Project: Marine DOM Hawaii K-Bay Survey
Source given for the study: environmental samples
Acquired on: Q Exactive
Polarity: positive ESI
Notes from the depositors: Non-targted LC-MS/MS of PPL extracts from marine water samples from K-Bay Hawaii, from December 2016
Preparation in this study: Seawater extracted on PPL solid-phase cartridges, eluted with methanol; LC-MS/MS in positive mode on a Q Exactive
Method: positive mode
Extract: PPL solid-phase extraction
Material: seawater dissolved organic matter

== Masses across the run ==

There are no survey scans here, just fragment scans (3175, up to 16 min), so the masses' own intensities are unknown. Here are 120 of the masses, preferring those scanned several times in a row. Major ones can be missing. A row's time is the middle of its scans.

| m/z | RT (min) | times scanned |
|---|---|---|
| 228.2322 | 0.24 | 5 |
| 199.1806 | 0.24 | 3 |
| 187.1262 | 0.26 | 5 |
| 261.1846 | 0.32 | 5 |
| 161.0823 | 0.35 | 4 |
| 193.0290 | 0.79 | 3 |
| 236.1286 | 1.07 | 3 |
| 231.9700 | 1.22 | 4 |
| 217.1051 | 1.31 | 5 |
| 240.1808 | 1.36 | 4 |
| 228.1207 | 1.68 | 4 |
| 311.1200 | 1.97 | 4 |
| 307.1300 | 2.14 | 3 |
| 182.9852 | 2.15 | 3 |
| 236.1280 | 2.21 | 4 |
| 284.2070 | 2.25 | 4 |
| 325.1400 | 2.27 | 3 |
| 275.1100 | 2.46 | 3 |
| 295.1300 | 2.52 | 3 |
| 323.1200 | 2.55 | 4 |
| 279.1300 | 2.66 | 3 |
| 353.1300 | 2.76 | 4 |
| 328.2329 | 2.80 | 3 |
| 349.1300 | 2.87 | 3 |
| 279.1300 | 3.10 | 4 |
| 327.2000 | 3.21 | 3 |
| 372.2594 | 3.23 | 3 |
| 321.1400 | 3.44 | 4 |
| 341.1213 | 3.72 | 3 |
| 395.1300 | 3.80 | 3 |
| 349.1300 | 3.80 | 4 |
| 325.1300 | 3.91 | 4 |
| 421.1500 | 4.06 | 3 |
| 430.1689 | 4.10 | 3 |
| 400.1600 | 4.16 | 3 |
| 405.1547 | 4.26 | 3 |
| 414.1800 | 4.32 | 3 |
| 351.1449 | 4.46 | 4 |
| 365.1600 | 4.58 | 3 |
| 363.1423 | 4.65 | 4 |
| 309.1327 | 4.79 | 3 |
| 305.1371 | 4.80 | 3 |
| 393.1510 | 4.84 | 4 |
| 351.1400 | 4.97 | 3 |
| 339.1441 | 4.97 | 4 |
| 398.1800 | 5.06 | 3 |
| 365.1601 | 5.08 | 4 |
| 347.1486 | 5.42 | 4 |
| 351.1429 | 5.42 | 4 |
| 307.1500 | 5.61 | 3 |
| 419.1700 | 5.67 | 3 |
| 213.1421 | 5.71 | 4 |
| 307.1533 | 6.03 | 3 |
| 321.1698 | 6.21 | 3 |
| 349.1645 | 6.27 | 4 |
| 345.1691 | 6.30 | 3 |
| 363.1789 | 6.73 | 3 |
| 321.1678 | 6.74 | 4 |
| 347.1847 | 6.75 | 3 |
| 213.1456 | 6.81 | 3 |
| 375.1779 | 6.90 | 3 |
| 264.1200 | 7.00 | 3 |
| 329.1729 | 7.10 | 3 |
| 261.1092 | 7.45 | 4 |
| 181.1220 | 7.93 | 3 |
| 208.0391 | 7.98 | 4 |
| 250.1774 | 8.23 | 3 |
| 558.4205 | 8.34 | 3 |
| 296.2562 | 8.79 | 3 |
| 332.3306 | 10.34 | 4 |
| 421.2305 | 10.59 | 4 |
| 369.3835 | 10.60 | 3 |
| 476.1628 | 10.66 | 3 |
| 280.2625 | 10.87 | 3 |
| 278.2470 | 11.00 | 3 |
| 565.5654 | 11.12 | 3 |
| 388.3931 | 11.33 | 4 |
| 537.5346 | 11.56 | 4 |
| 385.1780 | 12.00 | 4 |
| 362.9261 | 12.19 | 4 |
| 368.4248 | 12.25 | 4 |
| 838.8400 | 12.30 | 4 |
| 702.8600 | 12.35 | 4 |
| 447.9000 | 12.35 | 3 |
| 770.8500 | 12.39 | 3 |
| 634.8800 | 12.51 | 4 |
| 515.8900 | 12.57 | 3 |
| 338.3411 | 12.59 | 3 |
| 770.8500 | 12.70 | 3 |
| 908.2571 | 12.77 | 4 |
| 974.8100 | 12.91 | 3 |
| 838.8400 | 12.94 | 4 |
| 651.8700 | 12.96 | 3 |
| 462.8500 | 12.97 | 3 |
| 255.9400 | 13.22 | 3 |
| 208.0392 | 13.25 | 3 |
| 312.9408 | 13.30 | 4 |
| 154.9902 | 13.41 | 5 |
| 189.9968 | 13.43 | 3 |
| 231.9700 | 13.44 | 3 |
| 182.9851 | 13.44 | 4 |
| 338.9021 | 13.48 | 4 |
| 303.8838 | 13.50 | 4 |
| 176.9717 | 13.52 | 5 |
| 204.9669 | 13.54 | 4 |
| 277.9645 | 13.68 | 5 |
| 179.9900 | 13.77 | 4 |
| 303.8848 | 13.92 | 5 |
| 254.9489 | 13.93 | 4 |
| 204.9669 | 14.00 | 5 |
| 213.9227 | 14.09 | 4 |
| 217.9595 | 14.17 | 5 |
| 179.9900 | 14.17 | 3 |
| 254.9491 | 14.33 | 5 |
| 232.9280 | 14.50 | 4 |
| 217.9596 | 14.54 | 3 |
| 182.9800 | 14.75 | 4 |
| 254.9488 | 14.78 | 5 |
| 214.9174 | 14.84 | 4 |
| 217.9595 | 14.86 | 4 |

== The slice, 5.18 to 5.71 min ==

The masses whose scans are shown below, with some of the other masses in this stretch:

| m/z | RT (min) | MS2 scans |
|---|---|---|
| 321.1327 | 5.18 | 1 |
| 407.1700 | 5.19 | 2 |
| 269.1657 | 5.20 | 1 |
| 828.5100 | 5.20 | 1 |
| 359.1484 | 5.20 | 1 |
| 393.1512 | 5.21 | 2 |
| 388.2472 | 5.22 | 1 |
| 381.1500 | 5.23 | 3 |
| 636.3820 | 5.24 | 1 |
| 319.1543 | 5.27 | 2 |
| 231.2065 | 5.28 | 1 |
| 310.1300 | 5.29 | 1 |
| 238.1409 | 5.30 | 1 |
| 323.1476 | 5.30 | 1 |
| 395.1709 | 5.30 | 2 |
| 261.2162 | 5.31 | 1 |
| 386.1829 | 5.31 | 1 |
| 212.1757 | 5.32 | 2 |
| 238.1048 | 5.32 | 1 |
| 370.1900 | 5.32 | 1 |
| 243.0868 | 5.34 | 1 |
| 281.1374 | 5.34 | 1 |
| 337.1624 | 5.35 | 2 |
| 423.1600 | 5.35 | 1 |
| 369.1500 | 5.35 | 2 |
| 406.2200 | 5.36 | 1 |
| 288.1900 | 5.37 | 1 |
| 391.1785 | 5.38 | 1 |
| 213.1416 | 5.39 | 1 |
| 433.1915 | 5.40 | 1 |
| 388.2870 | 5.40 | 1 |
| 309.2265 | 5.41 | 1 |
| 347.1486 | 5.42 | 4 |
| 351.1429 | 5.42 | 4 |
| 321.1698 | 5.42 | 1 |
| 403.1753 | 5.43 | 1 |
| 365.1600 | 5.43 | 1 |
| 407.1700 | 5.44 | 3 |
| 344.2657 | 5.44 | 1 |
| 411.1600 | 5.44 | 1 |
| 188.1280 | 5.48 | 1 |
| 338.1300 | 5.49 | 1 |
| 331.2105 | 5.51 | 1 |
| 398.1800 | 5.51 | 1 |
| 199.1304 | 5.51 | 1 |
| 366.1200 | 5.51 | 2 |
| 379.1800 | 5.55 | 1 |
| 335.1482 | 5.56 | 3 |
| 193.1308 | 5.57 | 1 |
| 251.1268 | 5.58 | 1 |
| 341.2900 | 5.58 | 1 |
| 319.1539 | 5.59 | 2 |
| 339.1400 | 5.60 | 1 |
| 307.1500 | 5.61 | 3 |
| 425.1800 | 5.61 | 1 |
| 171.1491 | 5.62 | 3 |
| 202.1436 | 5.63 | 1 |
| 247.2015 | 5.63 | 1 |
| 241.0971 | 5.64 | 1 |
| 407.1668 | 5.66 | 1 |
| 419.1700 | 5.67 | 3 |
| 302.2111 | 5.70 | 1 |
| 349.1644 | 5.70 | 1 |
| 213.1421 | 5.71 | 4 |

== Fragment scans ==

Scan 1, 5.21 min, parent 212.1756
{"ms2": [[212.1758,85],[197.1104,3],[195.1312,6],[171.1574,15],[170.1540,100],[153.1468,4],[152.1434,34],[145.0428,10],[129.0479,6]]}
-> Ion C11H22N3O+, likely [M+H]+ of C11H21N3O; structure open. This scan alone may not settle the call. (p = 0.76).
Fragment ions: 152.1434: C10H18N+ (loss of CH4N2O); 170.1540: C10H20NO+ (loss of CH2N2); 212.1758: precursor

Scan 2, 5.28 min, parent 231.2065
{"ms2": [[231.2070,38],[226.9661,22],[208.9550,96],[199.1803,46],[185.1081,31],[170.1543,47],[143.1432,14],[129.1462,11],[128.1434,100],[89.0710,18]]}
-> Ion C12H27N2O2+, likely [M+H]+ of C12H26N2O2; structure open. This scan alone may not settle the call. (p = 0.91).
Fragment ions: 89.0710: C3H9N2O+; 128.1434: C8H18N+; 143.1432: C9H19O+ (loss of C3H8N2O); 170.1543: C10H20NO+ (loss of C2H7NO); 199.1803: C11H23N2O+ (loss of CH4O); 231.2070: precursor

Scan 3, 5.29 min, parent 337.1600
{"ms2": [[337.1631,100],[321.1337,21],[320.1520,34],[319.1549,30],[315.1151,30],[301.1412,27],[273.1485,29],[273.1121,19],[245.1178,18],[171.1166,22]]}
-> Reads as calcium adduct ion (CaC13H31NO4S+). (p = 0.65)

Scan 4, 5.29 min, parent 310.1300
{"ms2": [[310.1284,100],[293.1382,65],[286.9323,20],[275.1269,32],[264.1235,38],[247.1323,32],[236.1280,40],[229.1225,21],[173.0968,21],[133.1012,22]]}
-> Best ion formula, uncertain: C15H20NO6+. (p = 0.72).
Fragment ions: 133.1012: C10H13+; 173.0968: C12H13O+; 236.1280: C13H18NO3+ (loss of C2H2O3); 264.1235: C14H18NO4+ (loss of CH2O2); 310.1284: precursor

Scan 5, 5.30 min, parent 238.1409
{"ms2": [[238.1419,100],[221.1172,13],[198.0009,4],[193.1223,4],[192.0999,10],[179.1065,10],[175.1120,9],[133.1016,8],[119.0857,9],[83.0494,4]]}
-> Composition C11H21NNaO3+; not identified further. This ion alone may not settle the call. (p = 0.92).
Fragment ions: 83.0494: C5H7O+; 119.0857: C9H11+; 133.1016: C10H13+; 179.1065: C11H15O2+; 192.0999: C9H15NNaO2+ (loss of C2H6O); 238.1419: precursor

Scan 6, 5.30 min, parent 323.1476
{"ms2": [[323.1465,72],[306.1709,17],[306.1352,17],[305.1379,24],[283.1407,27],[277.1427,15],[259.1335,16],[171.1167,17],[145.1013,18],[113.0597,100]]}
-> Mass differences fit H2O to 305.1379, CH2O2 to 277.1427, CH2O2 + H2O to 259.1335. Candidate ion formulas, none certain: C17H23O6+ 0.83. The first would be C17H22O6 as [M+H]+. Under C17H23O6+: fragment formulas: 305.1379 C17H21O5+, 277.1427 C16H21O4+, 259.1335 C16H19O3+, 171.1167 C13H15+, 145.1013 C11H13+, 113.0597 C6H9O2+. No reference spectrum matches.

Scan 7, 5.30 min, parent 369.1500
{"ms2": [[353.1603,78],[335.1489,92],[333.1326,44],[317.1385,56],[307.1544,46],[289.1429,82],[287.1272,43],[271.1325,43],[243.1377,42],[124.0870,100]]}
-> Formula: undetermined. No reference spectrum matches.

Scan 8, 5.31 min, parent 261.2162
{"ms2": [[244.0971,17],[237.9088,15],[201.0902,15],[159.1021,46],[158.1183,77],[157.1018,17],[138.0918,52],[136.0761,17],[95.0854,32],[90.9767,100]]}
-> Low-mass fragments fit 159.1021 C8H15O3+, 158.1183 C8H16NO2+. Formula: undetermined. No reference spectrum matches.

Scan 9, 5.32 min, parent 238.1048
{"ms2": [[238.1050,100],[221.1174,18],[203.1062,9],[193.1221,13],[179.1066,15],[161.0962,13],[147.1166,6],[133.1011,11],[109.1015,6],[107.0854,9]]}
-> Low-mass fragments fit 109.1015 C8H13+, 107.0854 C8H11+. Formula: undetermined. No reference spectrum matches.

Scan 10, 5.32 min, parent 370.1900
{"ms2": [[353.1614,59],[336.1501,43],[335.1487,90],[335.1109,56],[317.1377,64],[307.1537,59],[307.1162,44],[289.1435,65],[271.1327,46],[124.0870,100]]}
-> Formula: undetermined. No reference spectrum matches.

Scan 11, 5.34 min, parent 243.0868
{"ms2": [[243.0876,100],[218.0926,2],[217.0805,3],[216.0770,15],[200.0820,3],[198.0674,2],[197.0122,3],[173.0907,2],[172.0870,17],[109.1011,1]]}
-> C12H10N4O2, seen as [M+H]+. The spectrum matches lumichrome, Cc1cc2nc3[nH]c(=O)[nH]c(=O)c3nc2cc1C (MSI level 2).
Fragment ions: 172.0870: C10H10N3+ (loss of C2HNO2); 198.0674: C11H8N3O+ (loss of CH3NO); 200.0820: C11H10N3O+ (loss of HNCO); 216.0770: C11H10N3O2+ (loss of HCN); 243.0876: precursor

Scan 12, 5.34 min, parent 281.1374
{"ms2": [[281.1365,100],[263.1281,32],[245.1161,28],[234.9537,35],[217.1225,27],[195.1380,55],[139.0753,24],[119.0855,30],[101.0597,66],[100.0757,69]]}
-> Ion C15H21O5+, likely [M+H]+ of C15H20O5; structure open. (p = 0.90).
Fragment ions: 101.0597: C5H9O2+; 119.0855: C9H11+; 139.0753: C8H11O2+; 195.1380: C12H19O2+ (loss of C3H2O3); 217.1225: C14H17O2+ (loss of CH2O2 + H2O); 245.1161: C15H17O3+ (loss of 2 H2O); 263.1281: C15H19O4+ (loss of H2O); 281.1365: precursor

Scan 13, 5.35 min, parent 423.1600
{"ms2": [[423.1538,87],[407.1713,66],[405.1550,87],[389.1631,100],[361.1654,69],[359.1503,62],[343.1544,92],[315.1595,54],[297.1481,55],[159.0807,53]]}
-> Formula: undetermined. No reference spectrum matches.

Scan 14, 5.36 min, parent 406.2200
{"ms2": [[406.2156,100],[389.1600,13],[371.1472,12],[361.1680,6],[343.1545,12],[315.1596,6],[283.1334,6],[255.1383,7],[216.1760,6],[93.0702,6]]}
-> Low-mass fragments fit 93.0702 C7H9+. Formula: undetermined. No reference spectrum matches.

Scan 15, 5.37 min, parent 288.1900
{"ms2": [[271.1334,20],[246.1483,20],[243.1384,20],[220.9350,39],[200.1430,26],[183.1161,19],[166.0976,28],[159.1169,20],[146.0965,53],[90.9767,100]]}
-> Formula: undetermined. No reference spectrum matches.

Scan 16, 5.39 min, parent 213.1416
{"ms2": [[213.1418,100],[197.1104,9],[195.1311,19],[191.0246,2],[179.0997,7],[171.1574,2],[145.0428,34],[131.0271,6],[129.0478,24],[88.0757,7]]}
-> Mass differences fit H2O to 195.1311. Formula: undetermined. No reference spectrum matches.

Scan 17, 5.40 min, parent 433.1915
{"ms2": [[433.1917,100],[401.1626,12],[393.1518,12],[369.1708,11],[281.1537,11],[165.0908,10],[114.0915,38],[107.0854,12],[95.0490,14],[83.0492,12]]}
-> Low-mass fragments fit 107.0854 C8H11+. Formula: undetermined. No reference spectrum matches.

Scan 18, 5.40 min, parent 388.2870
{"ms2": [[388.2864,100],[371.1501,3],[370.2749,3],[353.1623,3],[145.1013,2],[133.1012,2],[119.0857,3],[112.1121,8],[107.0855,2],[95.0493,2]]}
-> Low-mass fragments fit 145.1013 C11H13+, 133.1012 C10H13+, 119.0857 C9H11+, 112.1121 C7H14N+, 107.0855 C8H11+. Formula: undetermined. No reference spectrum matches.

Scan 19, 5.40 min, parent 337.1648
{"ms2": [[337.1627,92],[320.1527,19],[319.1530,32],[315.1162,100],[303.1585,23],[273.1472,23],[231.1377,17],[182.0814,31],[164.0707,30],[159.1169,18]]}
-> Ion C18H25O6+, likely [M+H]+ of C18H24O6; structure open. (p = 0.93).
Ranked candidates for C18H24O6 [M+H]+: Dihydrotetrodecamycin, CC1OC(=O)C2=C1OC1C(O)C3(O)CCCCC3C(C)(C2=O)C1C: 0.04; CC(O)C1OC(=O)CC2C3(C)CCCC4(C)C(=O)OC(C43)C3OC132 (in silico): 0.03; CCCC1C2=C(CCC3=C(CC1CC)C(=O)OC3O)C(O)OC2=O: 0.03; not listed: 0.90
Fragment ions: 159.1169: C12H15+; 231.1377: C15H19O2+; 273.1472: C17H21O3+ (loss of CH2O2 + H2O); 319.1530: C18H23O5+ (loss of H2O); 337.1627: precursor

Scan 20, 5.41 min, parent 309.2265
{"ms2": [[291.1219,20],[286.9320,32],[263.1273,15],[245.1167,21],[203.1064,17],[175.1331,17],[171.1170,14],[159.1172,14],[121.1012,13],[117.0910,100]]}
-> Ion C15H33O6+, likely [M+H]+ of C15H32O6; structure open.

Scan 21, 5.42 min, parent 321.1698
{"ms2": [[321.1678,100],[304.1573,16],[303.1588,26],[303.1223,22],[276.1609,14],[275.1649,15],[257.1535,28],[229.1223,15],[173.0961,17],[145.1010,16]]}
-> Ion C18H25O5+, likely [M+H]+ of C18H24O5; structure open. (p = 0.81).
Fragment ions: 145.1010: C11H13+; 173.0961: C12H13O+; 229.1223: C15H17O2+ (loss of C3H8O3); 257.1535: C17H21O2+ (loss of CH2O2 + H2O); 275.1649: C17H23O3+ (loss of CH2O2); 303.1588: C18H23O4+ (loss of H2O); 321.1678: precursor

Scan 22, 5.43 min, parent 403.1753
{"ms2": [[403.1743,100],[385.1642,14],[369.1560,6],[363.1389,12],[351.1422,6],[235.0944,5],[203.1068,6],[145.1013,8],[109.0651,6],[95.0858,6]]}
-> Composition C22H27O7+; not identified further. (p = 0.91).
Fragment ions: 95.0858: C7H11+; 109.0651: C7H9O+; 145.1013: C11H13+; 203.1068: C13H15O2+; 351.1422: C18H23O7+ (loss of C4H4); 385.1642: C22H25O6+ (loss of H2O); 403.1743: precursor

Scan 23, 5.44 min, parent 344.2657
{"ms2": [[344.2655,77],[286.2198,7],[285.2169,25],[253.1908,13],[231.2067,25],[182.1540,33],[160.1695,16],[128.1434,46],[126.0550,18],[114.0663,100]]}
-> Low-mass fragments fit 160.1695 C9H22NO+, 128.1434 C8H18N+. Formula: undetermined. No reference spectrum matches.

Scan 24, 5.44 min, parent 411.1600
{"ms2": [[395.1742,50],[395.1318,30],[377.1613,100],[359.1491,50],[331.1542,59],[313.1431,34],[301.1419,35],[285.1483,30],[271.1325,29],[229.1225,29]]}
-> Reads as calcium adduct ion (CaC15H33NO7S+). (p = 0.55)

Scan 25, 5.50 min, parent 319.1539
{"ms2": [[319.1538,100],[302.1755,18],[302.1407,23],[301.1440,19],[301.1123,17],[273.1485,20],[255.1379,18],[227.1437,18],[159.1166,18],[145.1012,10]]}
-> Ion C18H23O5+, likely [M+H]+ of C18H22O5; structure open. (p = 0.75).
Fragment ions: 145.1012: C11H13+; 159.1166: C12H15+; 227.1437: C16H19O+ (loss of C2H4O4); 255.1379: C17H19O2+ (loss of CH2O2 + H2O); 273.1485: C17H21O3+ (loss of CH2O2); 301.1440: C18H21O4+ (loss of H2O); 319.1538: precursor

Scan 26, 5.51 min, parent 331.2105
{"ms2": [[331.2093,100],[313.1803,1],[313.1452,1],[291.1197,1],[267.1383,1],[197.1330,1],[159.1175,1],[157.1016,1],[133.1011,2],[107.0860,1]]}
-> Best ion formula, uncertain: C15H32NaO6+. This ion alone may not settle the call.

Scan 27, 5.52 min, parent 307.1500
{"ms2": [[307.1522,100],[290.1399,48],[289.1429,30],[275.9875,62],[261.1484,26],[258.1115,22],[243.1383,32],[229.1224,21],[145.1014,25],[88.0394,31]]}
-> Low-mass fragments fit 145.1014 C11H13+, 88.0394 C3H6NO2+. Formula: undetermined. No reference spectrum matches.

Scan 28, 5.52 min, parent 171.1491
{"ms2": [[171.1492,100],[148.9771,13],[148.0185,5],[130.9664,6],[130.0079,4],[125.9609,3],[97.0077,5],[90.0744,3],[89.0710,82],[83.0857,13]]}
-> Ion C9H19N2O+, likely [M+H]+ of C9H18N2O; structure open. This scan alone may not settle the call. (p = 0.88).
Ranked candidates for C9H18N2O [M+H]+: 2-amino-N-cyclohexylpropanamide, CC(N)C(=O)NC1CCCCC1: 0.16; 1-Cyclohexyl-3-ethylurea, CCNC(=O)NC1CCCCC1: 0.06; not listed: 0.78
Fragment ions: 83.0857: C6H11+ (loss of C3H8N2O); 89.0710: C3H9N2O+ (loss of C6H10); 171.1492: precursor

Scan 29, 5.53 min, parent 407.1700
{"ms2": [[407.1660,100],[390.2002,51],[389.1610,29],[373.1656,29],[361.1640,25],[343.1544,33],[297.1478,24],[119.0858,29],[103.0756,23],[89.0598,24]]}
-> Mass differences fit H2O to 389.1610, CH2O2 to 361.1640, CH2O2 + H2O to 343.1544. Low-mass fragments fit 119.0858 C9H11+, 89.0598 C4H9O2+. Often a marker: 89.0598 (polyethylene glycol unit); isomers are possible. Formula: undetermined. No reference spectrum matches.

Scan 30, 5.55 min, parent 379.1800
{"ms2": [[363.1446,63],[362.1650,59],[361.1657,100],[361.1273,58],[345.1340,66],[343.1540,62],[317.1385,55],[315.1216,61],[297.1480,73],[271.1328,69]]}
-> Formula: undetermined. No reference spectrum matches.

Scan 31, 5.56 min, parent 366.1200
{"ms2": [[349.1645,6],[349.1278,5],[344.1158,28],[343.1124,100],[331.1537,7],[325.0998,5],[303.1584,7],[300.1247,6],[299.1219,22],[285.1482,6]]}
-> Reads as metal adduct ion. (p = 0.52)

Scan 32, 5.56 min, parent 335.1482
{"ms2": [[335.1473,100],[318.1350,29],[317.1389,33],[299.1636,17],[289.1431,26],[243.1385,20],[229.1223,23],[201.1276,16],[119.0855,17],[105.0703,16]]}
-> Ion C18H23O6+, likely [M+H]+ of C18H22O6; structure open. (p = 0.84).
Fragment ions: 105.0703: C8H9+; 119.0855: C9H11+; 201.1276: C14H17O+; 229.1223: C15H17O2+; 243.1385: C16H19O2+ (loss of C2H4O4); 289.1431: C17H21O4+ (loss of CH2O2); 317.1389: C18H21O5+ (loss of H2O); 335.1473: precursor

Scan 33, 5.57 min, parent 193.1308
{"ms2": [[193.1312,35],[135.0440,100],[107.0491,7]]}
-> Best ion formula, uncertain: C9H18N2NaO+. This ion alone may not settle the call. Some main peaks are unassigned, so the spectrum may be mixed.

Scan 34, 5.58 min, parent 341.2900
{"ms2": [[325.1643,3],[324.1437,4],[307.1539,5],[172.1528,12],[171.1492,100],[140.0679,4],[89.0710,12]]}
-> Possibly a dimer of the ion at 171.1492. Low-mass fragments fit 89.0710 C3H9N2O+. Candidate ion formulas, none certain: C18H37N4O2+ 0.08. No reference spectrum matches.

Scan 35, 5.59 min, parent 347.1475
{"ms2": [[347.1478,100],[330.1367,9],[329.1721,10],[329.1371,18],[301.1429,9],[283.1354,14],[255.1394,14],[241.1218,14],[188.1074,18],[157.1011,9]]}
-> Best ion formula, uncertain: C19H23O6+. (p = 0.63).
Fragment ions: 157.1011: C12H13+; 241.1218: C16H17O2+; 255.1394: C17H19O2+ (loss of C2H4O4); 301.1429: C18H21O4+ (loss of CH2O2); 329.1371: C19H21O5+ (loss of H2O); 347.1478: precursor

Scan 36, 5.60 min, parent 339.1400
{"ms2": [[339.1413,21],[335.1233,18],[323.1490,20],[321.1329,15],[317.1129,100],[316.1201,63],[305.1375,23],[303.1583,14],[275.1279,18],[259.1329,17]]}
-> Best ion formula, uncertain: C15H24NaO7+. The call may need more than this one scan. Some main peaks are unassigned, so the spectrum may be mixed.

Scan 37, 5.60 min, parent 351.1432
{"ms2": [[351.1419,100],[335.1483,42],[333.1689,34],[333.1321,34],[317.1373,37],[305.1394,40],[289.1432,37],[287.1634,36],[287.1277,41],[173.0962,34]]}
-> Ion C18H23O7+, likely [M+H]+ of C18H22O7; structure open. (p = 0.85).
Fragment ions: 173.0962: C12H13O+; 287.1277: C17H19O4+ (loss of CH2O2 + H2O); 289.1432: C17H21O4+ (loss of CH2O3); 305.1394: C17H21O5+ (loss of CH2O2); 333.1321: C18H21O6+ (loss of H2O); 351.1419: precursor

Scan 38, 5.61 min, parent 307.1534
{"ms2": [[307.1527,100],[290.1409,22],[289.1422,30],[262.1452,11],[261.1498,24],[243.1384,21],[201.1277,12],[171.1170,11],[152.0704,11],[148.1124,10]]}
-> Ion C17H23O5+, likely [M+H]+ of C17H22O5; structure open. (p = 0.85).
Ranked candidates for C17H22O5 [M+H]+: Tenulin, CC1CC2OC(=O)C3(C)C2C(OC3(C)O)C2(C)C(=O)C=CC12: 0.49; CC1CCC23C4C(=O)OC2(C1)OC1OC(=O)C4C1(C)C3(C)C: 0.08; CC1CCC2C(=C3CC3)C(=O)OC3OC4(C)CCC1C32OO4: 0.08; Manginoid G, CC1=C2CC34CC(C)(OC3(O)C3(O)COC(C3)C4=O)C2CC1: 0.04; not listed: 0.31
Fragment ions: 171.1170: C13H15+; 201.1277: C14H17O+; 243.1384: C16H19O2+ (loss of CH2O2 + H2O); 261.1498: C16H21O3+ (loss of CH2O2); 289.1422: C17H21O4+ (loss of H2O); 307.1527: precursor

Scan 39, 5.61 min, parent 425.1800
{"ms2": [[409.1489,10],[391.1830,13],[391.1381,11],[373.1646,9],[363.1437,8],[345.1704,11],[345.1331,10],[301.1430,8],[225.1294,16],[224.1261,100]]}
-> Ion C21H29O9+, likely [M+H]+ of C21H28O9; structure open. (p = 0.76).
Fragment ions: 301.1430: C18H21O4+; 345.1331: C19H21O6+; 345.1704: C20H25O5+ (loss of CH4O4); 363.1437: C19H23O7+ (loss of C2H6O2); 391.1381: C20H23O8+; 409.1489: C20H25O9+ (loss of CH4)

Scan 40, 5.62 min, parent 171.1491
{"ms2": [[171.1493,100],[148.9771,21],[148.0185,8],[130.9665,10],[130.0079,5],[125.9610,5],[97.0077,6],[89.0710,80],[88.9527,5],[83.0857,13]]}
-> Ion C9H19N2O+, likely [M+H]+ of C9H18N2O; structure open. This scan alone may not settle the call. (p = 0.90).
Fragment ions: 83.0857: C6H11+ (loss of C3H8N2O); 89.0710: C3H9N2O+ (loss of C6H10); 171.1493: precursor

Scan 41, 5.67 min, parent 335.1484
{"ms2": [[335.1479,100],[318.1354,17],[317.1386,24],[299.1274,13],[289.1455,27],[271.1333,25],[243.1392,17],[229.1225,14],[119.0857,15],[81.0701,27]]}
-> Ion C18H23O6+, likely [M+H]+ of C18H22O6; structure open. (p = 0.84).
Fragment ions: 81.0701: C6H9+; 119.0857: C9H11+; 229.1225: C15H17O2+; 243.1392: C16H19O2+ (loss of C2H4O4); 271.1333: C17H19O3+ (loss of CH2O2 + H2O); 299.1274: C18H19O4+ (loss of 2 H2O); 317.1386: C18H21O5+ (loss of H2O); 335.1479: precursor

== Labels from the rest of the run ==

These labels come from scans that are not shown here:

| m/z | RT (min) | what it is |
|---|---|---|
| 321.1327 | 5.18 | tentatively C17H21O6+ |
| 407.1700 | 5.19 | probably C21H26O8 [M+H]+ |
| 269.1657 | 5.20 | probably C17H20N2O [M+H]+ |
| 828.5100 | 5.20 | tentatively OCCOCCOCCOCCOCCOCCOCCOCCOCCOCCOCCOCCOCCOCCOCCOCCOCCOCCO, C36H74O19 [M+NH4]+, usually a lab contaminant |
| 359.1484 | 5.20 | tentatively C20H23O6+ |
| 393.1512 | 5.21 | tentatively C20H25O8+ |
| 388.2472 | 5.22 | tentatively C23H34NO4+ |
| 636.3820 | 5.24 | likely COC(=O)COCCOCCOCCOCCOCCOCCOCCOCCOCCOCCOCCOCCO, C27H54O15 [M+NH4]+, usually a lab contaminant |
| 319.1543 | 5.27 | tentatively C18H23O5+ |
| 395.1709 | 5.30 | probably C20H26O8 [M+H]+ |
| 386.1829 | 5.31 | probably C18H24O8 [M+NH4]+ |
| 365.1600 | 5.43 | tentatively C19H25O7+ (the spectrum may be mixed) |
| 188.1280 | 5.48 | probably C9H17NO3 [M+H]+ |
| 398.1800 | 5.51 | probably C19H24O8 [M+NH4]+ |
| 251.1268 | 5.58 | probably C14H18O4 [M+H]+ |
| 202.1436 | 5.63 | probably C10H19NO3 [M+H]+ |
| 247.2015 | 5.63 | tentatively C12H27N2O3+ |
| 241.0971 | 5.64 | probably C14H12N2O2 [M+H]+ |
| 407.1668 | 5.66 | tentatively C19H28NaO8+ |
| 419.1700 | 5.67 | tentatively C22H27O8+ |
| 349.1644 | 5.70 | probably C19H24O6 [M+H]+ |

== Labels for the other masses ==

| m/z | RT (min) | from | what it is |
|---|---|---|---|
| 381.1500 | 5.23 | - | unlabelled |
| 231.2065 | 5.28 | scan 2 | probably C12H26N2O2 [M+H]+ |
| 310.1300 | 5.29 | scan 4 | tentatively C15H20NO6+ |
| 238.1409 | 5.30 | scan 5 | probably C11H21NNaO3+ |
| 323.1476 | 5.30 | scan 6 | unlabelled |
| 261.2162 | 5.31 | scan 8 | unlabelled |
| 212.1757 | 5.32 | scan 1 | probably C11H21N3O [M+H]+ |
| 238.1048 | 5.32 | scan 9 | unlabelled |
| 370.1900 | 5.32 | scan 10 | unlabelled |
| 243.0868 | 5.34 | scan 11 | putatively lumichrome, C12H10N4O2 [M+H]+ |
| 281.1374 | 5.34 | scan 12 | probably C15H20O5 [M+H]+ |
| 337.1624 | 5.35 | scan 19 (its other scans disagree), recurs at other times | probably C18H24O6 [M+H]+ (perhaps background, or a peak's tail) |
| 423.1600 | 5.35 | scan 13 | unlabelled |
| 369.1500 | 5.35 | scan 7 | unlabelled |
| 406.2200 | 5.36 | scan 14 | unlabelled |
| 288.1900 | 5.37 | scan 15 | unlabelled |
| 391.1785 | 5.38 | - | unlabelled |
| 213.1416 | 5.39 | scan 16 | unlabelled |
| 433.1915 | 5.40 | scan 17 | unlabelled |
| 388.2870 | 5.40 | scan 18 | unlabelled |
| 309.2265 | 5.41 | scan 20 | probably C15H32O6 [M+H]+ |
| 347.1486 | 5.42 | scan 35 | tentatively C19H23O6+ |
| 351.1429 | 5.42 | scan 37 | probably C18H22O7 [M+H]+ |
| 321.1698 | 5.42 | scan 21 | probably C18H24O5 [M+H]+ |
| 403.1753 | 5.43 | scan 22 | C22H27O7+ |
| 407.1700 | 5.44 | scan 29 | unlabelled |
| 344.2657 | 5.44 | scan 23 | unlabelled |
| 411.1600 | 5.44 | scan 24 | probably a calcium adduct ion |
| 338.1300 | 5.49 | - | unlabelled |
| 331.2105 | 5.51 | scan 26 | tentatively C15H32NaO6+ |
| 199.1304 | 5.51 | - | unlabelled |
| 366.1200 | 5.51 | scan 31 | probably a metal adduct ion |
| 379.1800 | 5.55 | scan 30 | unlabelled |
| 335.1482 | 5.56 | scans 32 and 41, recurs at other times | probably C18H22O6 [M+H]+ (perhaps background, or a peak's tail) |
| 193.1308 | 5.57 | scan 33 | tentatively C9H18N2NaO+ (the spectrum may be mixed) |
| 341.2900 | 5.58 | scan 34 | unlabelled |
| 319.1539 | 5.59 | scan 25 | probably C18H22O5 [M+H]+ |
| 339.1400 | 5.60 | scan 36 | tentatively C15H24NaO7+ (the spectrum may be mixed) |
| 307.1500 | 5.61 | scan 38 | probably C17H22O5 [M+H]+ |
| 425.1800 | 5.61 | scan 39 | probably C21H28O9 [M+H]+ |
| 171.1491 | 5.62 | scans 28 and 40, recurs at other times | probably C9H18N2O [M+H]+ (perhaps background, or a peak's tail) |
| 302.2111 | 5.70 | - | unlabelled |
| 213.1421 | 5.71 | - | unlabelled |